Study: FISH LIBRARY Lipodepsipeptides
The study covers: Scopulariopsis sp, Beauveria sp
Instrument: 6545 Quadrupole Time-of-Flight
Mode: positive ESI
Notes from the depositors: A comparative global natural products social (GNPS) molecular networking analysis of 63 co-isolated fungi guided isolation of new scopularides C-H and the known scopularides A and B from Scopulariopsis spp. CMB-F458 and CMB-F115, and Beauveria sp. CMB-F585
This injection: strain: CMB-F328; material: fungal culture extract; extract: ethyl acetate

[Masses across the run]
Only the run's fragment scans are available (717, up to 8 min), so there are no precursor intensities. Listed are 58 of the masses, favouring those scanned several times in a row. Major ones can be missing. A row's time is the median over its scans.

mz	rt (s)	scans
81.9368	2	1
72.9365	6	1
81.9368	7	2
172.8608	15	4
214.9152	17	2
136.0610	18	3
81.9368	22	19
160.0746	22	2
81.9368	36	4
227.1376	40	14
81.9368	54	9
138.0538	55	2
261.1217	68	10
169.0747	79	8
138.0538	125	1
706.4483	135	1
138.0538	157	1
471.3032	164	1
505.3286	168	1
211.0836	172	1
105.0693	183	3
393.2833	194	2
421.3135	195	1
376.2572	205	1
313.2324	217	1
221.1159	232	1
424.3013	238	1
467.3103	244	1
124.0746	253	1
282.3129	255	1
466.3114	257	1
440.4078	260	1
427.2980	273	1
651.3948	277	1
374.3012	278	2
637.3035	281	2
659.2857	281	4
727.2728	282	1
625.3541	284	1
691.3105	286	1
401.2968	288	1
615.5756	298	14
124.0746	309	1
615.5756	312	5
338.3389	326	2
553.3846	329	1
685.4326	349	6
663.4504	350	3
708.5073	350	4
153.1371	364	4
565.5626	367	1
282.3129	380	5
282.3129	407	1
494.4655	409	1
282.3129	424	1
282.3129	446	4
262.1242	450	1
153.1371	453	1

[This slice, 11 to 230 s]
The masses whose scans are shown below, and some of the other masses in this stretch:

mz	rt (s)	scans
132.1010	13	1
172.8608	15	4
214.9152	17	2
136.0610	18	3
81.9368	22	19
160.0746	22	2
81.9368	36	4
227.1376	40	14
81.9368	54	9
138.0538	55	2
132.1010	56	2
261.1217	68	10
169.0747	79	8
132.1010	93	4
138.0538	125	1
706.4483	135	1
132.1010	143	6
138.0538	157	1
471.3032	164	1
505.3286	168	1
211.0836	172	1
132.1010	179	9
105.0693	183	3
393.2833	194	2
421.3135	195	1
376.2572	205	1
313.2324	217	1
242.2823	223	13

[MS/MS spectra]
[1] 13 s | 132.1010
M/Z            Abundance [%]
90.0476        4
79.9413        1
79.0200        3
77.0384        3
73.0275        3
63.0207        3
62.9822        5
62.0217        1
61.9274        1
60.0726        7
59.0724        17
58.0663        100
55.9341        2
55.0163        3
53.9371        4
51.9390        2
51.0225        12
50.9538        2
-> Ion formula C6H14NO2+; adduct and structure open.
Possible structures (probability):
  Alanine betaine, CC(C(=O)[O-])[N+](C)(C)C as [M+H]+ 0.28
  (2-methoxy-2-oxoethyl)-trimethylazanium, COC(=O)C[N+](C)(C)C as [M]+ 0.06
  Beta-alanine betaine, C[N+](C)(C)CCC(=O)[O-] as [M+H]+ 0.05
  (3-hydroxy-2-oxopropyl)-trimethylazanium, C[N+](C)(C)CC(=O)CO as [M]+ 0.03
  other 0.58
Peak formulas, by exact mass:
  58.0663 C3H8N+ (loss of C3H6O2)
  51.0225 C4H3+

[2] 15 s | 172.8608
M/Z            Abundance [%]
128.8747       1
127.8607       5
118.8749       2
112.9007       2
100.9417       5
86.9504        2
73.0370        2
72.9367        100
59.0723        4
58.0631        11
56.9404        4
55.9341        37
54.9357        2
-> Reads as inorganic or metal-containing ion.

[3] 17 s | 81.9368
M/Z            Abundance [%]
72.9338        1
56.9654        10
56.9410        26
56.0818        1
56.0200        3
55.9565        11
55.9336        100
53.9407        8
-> Reads as inorganic or metal-containing ion.

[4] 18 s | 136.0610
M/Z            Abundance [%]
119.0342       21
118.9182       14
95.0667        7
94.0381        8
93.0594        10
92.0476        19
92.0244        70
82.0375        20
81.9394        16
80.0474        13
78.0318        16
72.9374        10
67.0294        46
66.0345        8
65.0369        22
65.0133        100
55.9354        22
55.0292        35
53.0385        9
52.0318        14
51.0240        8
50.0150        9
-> Level 3: C5H5N5 | [M+H]+ | Adenine or isomer | Nc1ncnc2[nH]cnc12.
Peak formulas, by exact mass:
  119.0342 C5H3N4+ (loss of NH3)
  94.0381 C4H4N3+ (loss of CH2N2)
  92.0244 C4H2N3+ (loss of CH4N2)
  67.0294 C3H3N2+ (loss of C2H3N3)
  65.0133 C3HN2+ (loss of C2H5N3)
  55.0292 C2H3N2+ (loss of C3H3N3)

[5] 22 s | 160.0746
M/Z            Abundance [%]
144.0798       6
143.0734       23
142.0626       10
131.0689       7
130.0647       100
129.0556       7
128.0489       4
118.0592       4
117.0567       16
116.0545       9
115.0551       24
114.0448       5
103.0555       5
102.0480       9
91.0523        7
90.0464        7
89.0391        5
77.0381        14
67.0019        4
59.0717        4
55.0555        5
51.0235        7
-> Tentatively quinolin-4-ylmethanol, OCc1ccnc2ccccc12 (C10H9NO, [M+H]+).
Possible structures for C10H9NO [M+H]+ (probability):
  quinolin-4-ylmethanol, OCc1ccnc2ccccc12 0.68
  other 0.32
Peak formulas, by exact mass:
  130.0647 C9H8N+ (loss of CH2O)
  128.0489 C9H6N+ (loss of CH4O)
  115.0551 C9H7+ (loss of CH3NO)
  103.0555 C8H7+ (loss of C2H3NO)
  91.0523 C7H7+ (loss of C3H3NO)
  89.0391 C7H5+ (loss of C3H5NO)
  77.0381 C6H5+ (loss of C4H5NO)
  55.0555 C4H7+
  51.0235 C4H3+

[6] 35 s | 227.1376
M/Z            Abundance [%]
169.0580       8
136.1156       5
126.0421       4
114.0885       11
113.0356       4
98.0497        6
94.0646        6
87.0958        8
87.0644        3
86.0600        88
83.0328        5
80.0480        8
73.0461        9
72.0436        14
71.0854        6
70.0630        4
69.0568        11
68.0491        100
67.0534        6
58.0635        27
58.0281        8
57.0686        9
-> [M+H]+ of C11H18N2O3. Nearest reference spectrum cyclo(L-Leu-L-4-Hyp), CC(C)CC1NC(=O)C2CC(O)CN2C1=O; the fit is partial, so an isomer is as likely.
Peak formulas, by exact mass:
  113.0356 C4H5N2O2+
  94.0646 C6H8N+
  86.0600 C4H8NO+
  80.0480 C5H6N+
  72.0436 C3H6NO+
  68.0491 C4H6N+
  58.0635 C3H8N+
  58.0281 C2H4NO+

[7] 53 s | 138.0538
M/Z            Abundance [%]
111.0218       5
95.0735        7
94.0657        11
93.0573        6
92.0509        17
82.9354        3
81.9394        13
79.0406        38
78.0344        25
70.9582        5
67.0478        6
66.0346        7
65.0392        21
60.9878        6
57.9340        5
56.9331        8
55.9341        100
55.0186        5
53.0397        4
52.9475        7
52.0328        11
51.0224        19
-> Ion formula C7H8NO2+; adduct and structure open. A better scan would help confirm this.
Peak formulas, by exact mass:
  94.0657 C6H8N+ (loss of CO2)
  92.0509 C6H6N+ (loss of CH2O2)
  78.0344 C5H4N+ (loss of C2H4O2)
  66.0346 C4H4N+ (loss of C3H4O2)
  65.0392 C5H5+ (loss of C2H3NO2)
  55.0186 C3H3O+ (loss of C4H5NO)
  51.0224 C4H3+ (loss of C3H5NO2)

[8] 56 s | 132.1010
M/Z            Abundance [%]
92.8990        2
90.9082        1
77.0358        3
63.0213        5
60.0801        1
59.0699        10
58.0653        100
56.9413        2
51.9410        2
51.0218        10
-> Likely formula C6H13NO2 ([M+H]+, ion C6H14NO2+).
Possible structures (probability):
  Alanine betaine, CC(C(=O)[O-])[N+](C)(C)C as [M+H]+ 0.29
  (2-methoxy-2-oxoethyl)-trimethylazanium, COC(=O)C[N+](C)(C)C as [M]+ 0.06
  Beta-alanine betaine, C[N+](C)(C)CCC(=O)[O-] as [M+H]+ 0.05
  (3-hydroxy-2-oxopropyl)-trimethylazanium, C[N+](C)(C)CC(=O)CO as [M]+ 0.03
  other 0.57
Peak formulas, by exact mass:
  63.0213 C5H3+
  58.0653 C3H8N+ (loss of C3H6O2)
  51.0218 C4H3+

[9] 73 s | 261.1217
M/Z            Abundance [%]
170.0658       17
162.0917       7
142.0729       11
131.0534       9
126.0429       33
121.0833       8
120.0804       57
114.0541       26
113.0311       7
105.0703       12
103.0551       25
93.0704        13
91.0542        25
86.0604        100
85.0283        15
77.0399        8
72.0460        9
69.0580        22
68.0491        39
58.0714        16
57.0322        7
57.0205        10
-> Likely formula C14H16N2O3 ([M+H]+, ion C14H17N2O3+).
Possible structures for C14H16N2O3 [M+H]+ (probability):
  cyclo(Phe-4-Hyp), O=C1C(Cc2ccccc2)N=C(O)C2CC(O)CN12 0.43
  cyclo(-L-Phe-D-6-Hyp), O=C1C(Cc2ccccc2)N=C(O)C2(O)CCCN12 0.21
  O=C1NC(Cc2ccccc2)C(=O)N2CCC(O)C12 0.07
  3S-hydroxylcyclo(S-Pro-S-Phe), O=C1NC(Cc2ccccc2)C(=O)N2C(O)CCC12 0.06
  other 0.23
Peak formulas, by exact mass:
  162.0917 C10H12NO+ (loss of C4H5NO2)
  120.0804 C8H10N+
  114.0541 C5H8NO2+
  105.0703 C8H9+
  103.0551 C8H7+
  93.0704 C7H9+
  91.0542 C7H7+
  86.0604 C4H8NO+
  85.0283 C4H5O2+
  77.0399 C6H5+
  72.0460 C3H6NO+
  68.0491 C4H6N+
  57.0322 C3H5O+

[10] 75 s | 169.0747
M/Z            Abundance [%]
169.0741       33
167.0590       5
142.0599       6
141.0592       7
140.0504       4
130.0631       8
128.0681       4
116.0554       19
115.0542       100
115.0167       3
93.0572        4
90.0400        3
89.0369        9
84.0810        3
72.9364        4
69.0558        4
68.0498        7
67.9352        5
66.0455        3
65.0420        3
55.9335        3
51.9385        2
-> Tentatively Norharman, c1ccc2c(c1)[nH]c1cnccc12 (C11H8N2, [M+H]+). Likely class: Indoles and derivatives.
Possible structures for C11H8N2 [M+H]+ (probability):
  Norharman, c1ccc2c(c1)[nH]c1cnccc12 0.56
  5-Carboline, c1ccc2c(c1)[nH]c1ccncc12 0.05
  other 0.39
Peak formulas, by exact mass:
  169.0741 C11H9N2+ (precursor)
  140.0504 C10H6N+ (loss of CH3N)
  130.0631 C9H8N+ (loss of C2HN)
  115.0542 C9H7+ (loss of C2H2N2)
  89.0369 C7H5+ (loss of C4H4N2)

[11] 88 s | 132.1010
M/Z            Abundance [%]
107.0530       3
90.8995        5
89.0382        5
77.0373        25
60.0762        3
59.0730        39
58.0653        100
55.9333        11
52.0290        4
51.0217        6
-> Likely formula C6H13NO2 ([M+H]+, ion C6H14NO2+).
Possible structures (probability):
  Alanine betaine, CC(C(=O)[O-])[N+](C)(C)C as [M+H]+ 0.32
  (2-methoxy-2-oxoethyl)-trimethylazanium, COC(=O)C[N+](C)(C)C as [M]+ 0.07
  Beta-alanine betaine, C[N+](C)(C)CCC(=O)[O-] as [M+H]+ 0.04
  (3-hydroxy-2-oxopropyl)-trimethylazanium, C[N+](C)(C)CC(=O)CO as [M]+ 0.04
  other 0.53
Peak formulas, by exact mass:
  58.0653 C3H8N+ (loss of C3H6O2)
  51.0217 C4H3+

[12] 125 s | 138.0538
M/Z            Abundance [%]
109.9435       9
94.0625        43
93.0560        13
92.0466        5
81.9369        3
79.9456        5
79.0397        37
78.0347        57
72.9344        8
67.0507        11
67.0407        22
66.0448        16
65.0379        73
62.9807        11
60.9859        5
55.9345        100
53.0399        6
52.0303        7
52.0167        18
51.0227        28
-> Ion formula C7H8NO2+; adduct and structure open. A better scan would help confirm this.
Peak formulas, by exact mass:
  78.0347 C5H4N+ (loss of C2H4O2)
  65.0379 C5H5+ (loss of C2H3NO2)
  53.0399 C4H5+ (loss of C3H3NO2)
  52.0167 C3H2N+ (loss of C4H6O2)
  51.0227 C4H3+ (loss of C3H5NO2)

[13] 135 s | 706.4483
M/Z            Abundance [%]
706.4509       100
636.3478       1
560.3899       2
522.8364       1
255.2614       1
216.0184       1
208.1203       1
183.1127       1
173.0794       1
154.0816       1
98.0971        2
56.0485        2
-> Tentatively beta-Chaconine, CC1CCC2C(C)C3C(CC4C5CC=C6CC(OC7OC(CO)C(O)C(O)C7OC7OC(C)C(O)C(O)C7O)CCC6(C)C5CCC43C)N2C1 or a related isomer (C39H63NO10, [M+H]+).
Peak formulas, by exact mass:
  706.4509 C39H64NO10+ (precursor)
  560.3899 C33H54NO6+
  173.0794 C8H13O4+
  98.0971 C6H12N+
  56.0485 C3H6N+

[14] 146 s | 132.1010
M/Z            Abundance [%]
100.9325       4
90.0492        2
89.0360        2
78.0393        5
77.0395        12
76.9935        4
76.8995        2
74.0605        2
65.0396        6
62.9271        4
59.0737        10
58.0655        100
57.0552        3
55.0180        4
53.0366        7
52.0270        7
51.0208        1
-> Likely formula C6H13NO2 ([M+H]+, ion C6H14NO2+).
Possible structures (probability):
  Alanine betaine, CC(C(=O)[O-])[N+](C)(C)C as [M+H]+ 0.32
  (2-methoxy-2-oxoethyl)-trimethylazanium, COC(=O)C[N+](C)(C)C as [M]+ 0.07
  Beta-alanine betaine, C[N+](C)(C)CCC(=O)[O-] as [M+H]+ 0.04
  (3-hydroxy-2-oxopropyl)-trimethylazanium, C[N+](C)(C)CC(=O)CO as [M]+ 0.04
  other 0.53
Peak formulas, by exact mass:
  65.0396 C5H5+
  58.0655 C3H8N+ (loss of C3H6O2)
  53.0366 C4H5+

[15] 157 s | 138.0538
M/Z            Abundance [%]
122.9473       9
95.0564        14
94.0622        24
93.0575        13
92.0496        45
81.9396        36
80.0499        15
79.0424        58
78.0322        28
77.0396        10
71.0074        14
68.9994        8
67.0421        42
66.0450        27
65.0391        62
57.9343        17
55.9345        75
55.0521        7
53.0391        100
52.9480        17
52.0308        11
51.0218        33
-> Ion formula C7H8NO2+; adduct and structure open.
Peak formulas, by exact mass:
  92.0496 C6H6N+ (loss of CH2O2)
  80.0499 C5H6N+ (loss of C2H2O2)
  78.0322 C5H4N+ (loss of C2H4O2)
  77.0396 C6H5+ (loss of CH3NO2)
  65.0391 C5H5+ (loss of C2H3NO2)
  53.0391 C4H5+ (loss of C3H3NO2)
  51.0218 C4H3+ (loss of C3H5NO2)

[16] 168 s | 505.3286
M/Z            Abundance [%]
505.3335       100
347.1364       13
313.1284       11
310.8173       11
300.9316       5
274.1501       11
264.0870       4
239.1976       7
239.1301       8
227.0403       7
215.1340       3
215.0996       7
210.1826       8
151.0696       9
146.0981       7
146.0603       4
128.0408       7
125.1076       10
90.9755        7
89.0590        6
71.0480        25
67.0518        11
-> By mass alone: 125.1076 C7H13N2+, 89.0590 C4H9O2+. Commonly read as 89.0590 (polyethylene glycol unit), though other structures fit. No formula scored well. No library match.

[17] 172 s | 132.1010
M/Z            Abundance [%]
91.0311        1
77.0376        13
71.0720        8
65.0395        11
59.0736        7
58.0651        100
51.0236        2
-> Ion formula C6H14NO2+; adduct and structure open.
Possible structures (probability):
  Alanine betaine, CC(C(=O)[O-])[N+](C)(C)C as [M+H]+ 0.28
  (2-methoxy-2-oxoethyl)-trimethylazanium, COC(=O)C[N+](C)(C)C as [M]+ 0.06
  Beta-alanine betaine, C[N+](C)(C)CCC(=O)[O-] as [M+H]+ 0.05
  (3-hydroxy-2-oxopropyl)-trimethylazanium, C[N+](C)(C)CC(=O)CO as [M]+ 0.03
  other 0.58
Peak formulas, by exact mass:
  65.0395 C5H5+
  58.0651 C3H8N+ (loss of C3H6O2)

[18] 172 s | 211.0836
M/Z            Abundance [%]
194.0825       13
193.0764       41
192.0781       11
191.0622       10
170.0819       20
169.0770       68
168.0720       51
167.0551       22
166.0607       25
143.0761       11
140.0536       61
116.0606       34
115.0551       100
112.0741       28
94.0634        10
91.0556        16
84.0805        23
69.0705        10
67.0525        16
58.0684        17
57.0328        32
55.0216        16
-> By mass alone: 84.0805 C5H10N+, 69.0705 C5H9+, 57.0328 C3H5O+. Commonly read as 84.0805 (lysine or pipecolate immonium), though other structures fit. No formula scored well. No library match.

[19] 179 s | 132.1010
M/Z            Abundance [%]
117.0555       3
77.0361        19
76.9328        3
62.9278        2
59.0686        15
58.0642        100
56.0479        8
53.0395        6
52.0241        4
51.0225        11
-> Likely formula C6H13NO2 ([M+H]+, ion C6H14NO2+).
Possible structures (probability):
  Alanine betaine, CC(C(=O)[O-])[N+](C)(C)C as [M+H]+ 0.33
  (2-methoxy-2-oxoethyl)-trimethylazanium, COC(=O)C[N+](C)(C)C as [M]+ 0.07
  Beta-alanine betaine, C[N+](C)(C)CCC(=O)[O-] as [M+H]+ 0.04
  (3-hydroxy-2-oxopropyl)-trimethylazanium, C[N+](C)(C)CC(=O)CO as [M]+ 0.04
  other 0.52
Peak formulas, by exact mass:
  58.0642 C3H8N+ (loss of C3H6O2)
  56.0479 C3H6N+ (loss of C3H8O2)
  53.0395 C4H5+
  51.0225 C4H3+

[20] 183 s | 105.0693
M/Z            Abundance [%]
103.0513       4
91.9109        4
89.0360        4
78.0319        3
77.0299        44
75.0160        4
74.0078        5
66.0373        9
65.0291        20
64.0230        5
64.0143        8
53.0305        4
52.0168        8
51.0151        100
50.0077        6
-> Best ion formula, uncertain: C8H9+. A better scan would help confirm this. Some main peaks are unassigned, so the spectrum may be mixed.

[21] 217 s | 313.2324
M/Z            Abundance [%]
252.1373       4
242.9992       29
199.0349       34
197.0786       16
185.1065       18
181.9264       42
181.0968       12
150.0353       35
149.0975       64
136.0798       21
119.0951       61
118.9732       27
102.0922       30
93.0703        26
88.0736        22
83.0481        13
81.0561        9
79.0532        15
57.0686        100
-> By mass alone: 93.0703 C7H9+, 88.0736 C4H10NO+, 57.0686 C4H9+. No formula scored well. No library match.

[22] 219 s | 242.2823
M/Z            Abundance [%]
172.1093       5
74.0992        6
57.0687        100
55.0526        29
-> Ion formula C16H36N+; adduct and structure open.
Peak formulas, by exact mass:
  57.0687 C4H9+
  55.0526 C4H7+

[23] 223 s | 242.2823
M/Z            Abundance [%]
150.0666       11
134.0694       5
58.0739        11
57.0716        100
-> Ion formula C16H36N+; adduct and structure open.
Peak formulas, by exact mass:
  57.0716 C4H9+

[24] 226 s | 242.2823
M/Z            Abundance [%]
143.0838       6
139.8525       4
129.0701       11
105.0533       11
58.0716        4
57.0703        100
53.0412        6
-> Ion formula C16H36N+; adduct and structure open. Likely class: Organonitrogen compounds.
Peak formulas, by exact mass:
  57.0703 C4H9+

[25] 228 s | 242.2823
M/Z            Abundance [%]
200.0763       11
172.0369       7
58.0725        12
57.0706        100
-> Ion formula C16H36N+; adduct and structure open.
Peak formulas, by exact mass:
  57.0706 C4H9+

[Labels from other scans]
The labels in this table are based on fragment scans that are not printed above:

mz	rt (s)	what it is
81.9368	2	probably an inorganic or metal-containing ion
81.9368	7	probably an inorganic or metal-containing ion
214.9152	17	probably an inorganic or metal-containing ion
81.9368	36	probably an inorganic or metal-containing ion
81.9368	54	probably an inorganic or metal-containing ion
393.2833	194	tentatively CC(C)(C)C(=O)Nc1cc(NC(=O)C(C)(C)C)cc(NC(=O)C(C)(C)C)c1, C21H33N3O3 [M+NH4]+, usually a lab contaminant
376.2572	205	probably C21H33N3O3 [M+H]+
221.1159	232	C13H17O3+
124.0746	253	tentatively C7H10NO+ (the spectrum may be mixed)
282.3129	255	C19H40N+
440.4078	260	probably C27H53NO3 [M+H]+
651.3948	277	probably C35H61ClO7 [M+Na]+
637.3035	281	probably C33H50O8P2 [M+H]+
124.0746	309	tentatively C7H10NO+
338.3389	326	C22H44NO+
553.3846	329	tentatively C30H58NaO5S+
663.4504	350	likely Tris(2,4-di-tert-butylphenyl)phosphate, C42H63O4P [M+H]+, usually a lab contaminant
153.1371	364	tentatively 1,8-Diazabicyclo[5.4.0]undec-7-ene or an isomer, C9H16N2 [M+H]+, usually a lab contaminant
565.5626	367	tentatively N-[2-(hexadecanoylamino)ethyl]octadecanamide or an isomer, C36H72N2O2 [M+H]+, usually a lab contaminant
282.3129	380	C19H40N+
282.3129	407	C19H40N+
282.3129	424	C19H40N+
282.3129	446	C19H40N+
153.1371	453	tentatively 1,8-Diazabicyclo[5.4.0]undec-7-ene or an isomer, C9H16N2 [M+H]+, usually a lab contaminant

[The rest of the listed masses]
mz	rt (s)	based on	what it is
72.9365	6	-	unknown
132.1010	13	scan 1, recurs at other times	C6H14NO2+ (perhaps background, or a peak's tail)
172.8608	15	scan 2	probably an inorganic or metal-containing ion
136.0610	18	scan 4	tentatively Adenine or an isomer, C5H5N5 [M+H]+
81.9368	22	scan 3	probably an inorganic or metal-containing ion
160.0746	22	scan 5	tentatively quinolin-4-ylmethanol, C10H9NO [M+H]+
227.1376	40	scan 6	tentatively cyclo(L-Leu-L-4-Hyp) or an isomer, C11H18N2O3 [M+H]+
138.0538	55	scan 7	probably C7H8NO2+
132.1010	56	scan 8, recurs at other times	probably C6H13NO2 [M+H]+ (perhaps background, or a peak's tail)
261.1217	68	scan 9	probably C14H16N2O3 [M+H]+
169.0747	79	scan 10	tentatively Norharman, C11H8N2 [M+H]+
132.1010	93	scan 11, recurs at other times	probably C6H13NO2 [M+H]+ (perhaps background, or a peak's tail)
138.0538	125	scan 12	probably C7H8NO2+
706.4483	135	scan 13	tentatively beta-Chaconine or an isomer, C39H63NO10 [M+H]+
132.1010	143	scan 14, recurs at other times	probably C6H13NO2 [M+H]+ (perhaps background, or a peak's tail)
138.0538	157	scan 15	C7H8NO2+
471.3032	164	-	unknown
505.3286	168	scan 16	unknown
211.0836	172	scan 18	unknown
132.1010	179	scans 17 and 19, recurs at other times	probably C6H13NO2 [M+H]+ (perhaps background, or a peak's tail)
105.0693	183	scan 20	tentatively C8H9+ (the spectrum may be mixed)
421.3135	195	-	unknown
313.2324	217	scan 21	unknown
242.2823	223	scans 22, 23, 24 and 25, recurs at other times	C16H36N+ (perhaps background, or a peak's tail)
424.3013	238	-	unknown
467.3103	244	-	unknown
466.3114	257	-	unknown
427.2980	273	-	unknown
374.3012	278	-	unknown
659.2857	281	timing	probably [M+Na]+ of the molecule that gives 637.3035 (C33H50O8P2)
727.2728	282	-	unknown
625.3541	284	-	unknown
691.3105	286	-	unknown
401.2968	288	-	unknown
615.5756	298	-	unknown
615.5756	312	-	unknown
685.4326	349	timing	probably [M+Na]+ of the molecule that gives 663.4504 (likely Tris(2,4-di-tert-butylphenyl)phosphate), usually a lab contaminant
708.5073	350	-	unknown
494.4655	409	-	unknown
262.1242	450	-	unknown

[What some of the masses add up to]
- At 281 s, 2 masses probably come from one molecule, C33H50O8P2: 637.3035 [M+H]+ and 659.2857 [M+Na]+.
- At 350 s, 2 masses probably come from one molecule, likely Tris(2,4-di-tert-butylphenyl)phosphate (C42H63O4P), usually a lab contaminant: 663.4504 [M+H]+ and 685.4326 [M+Na]+.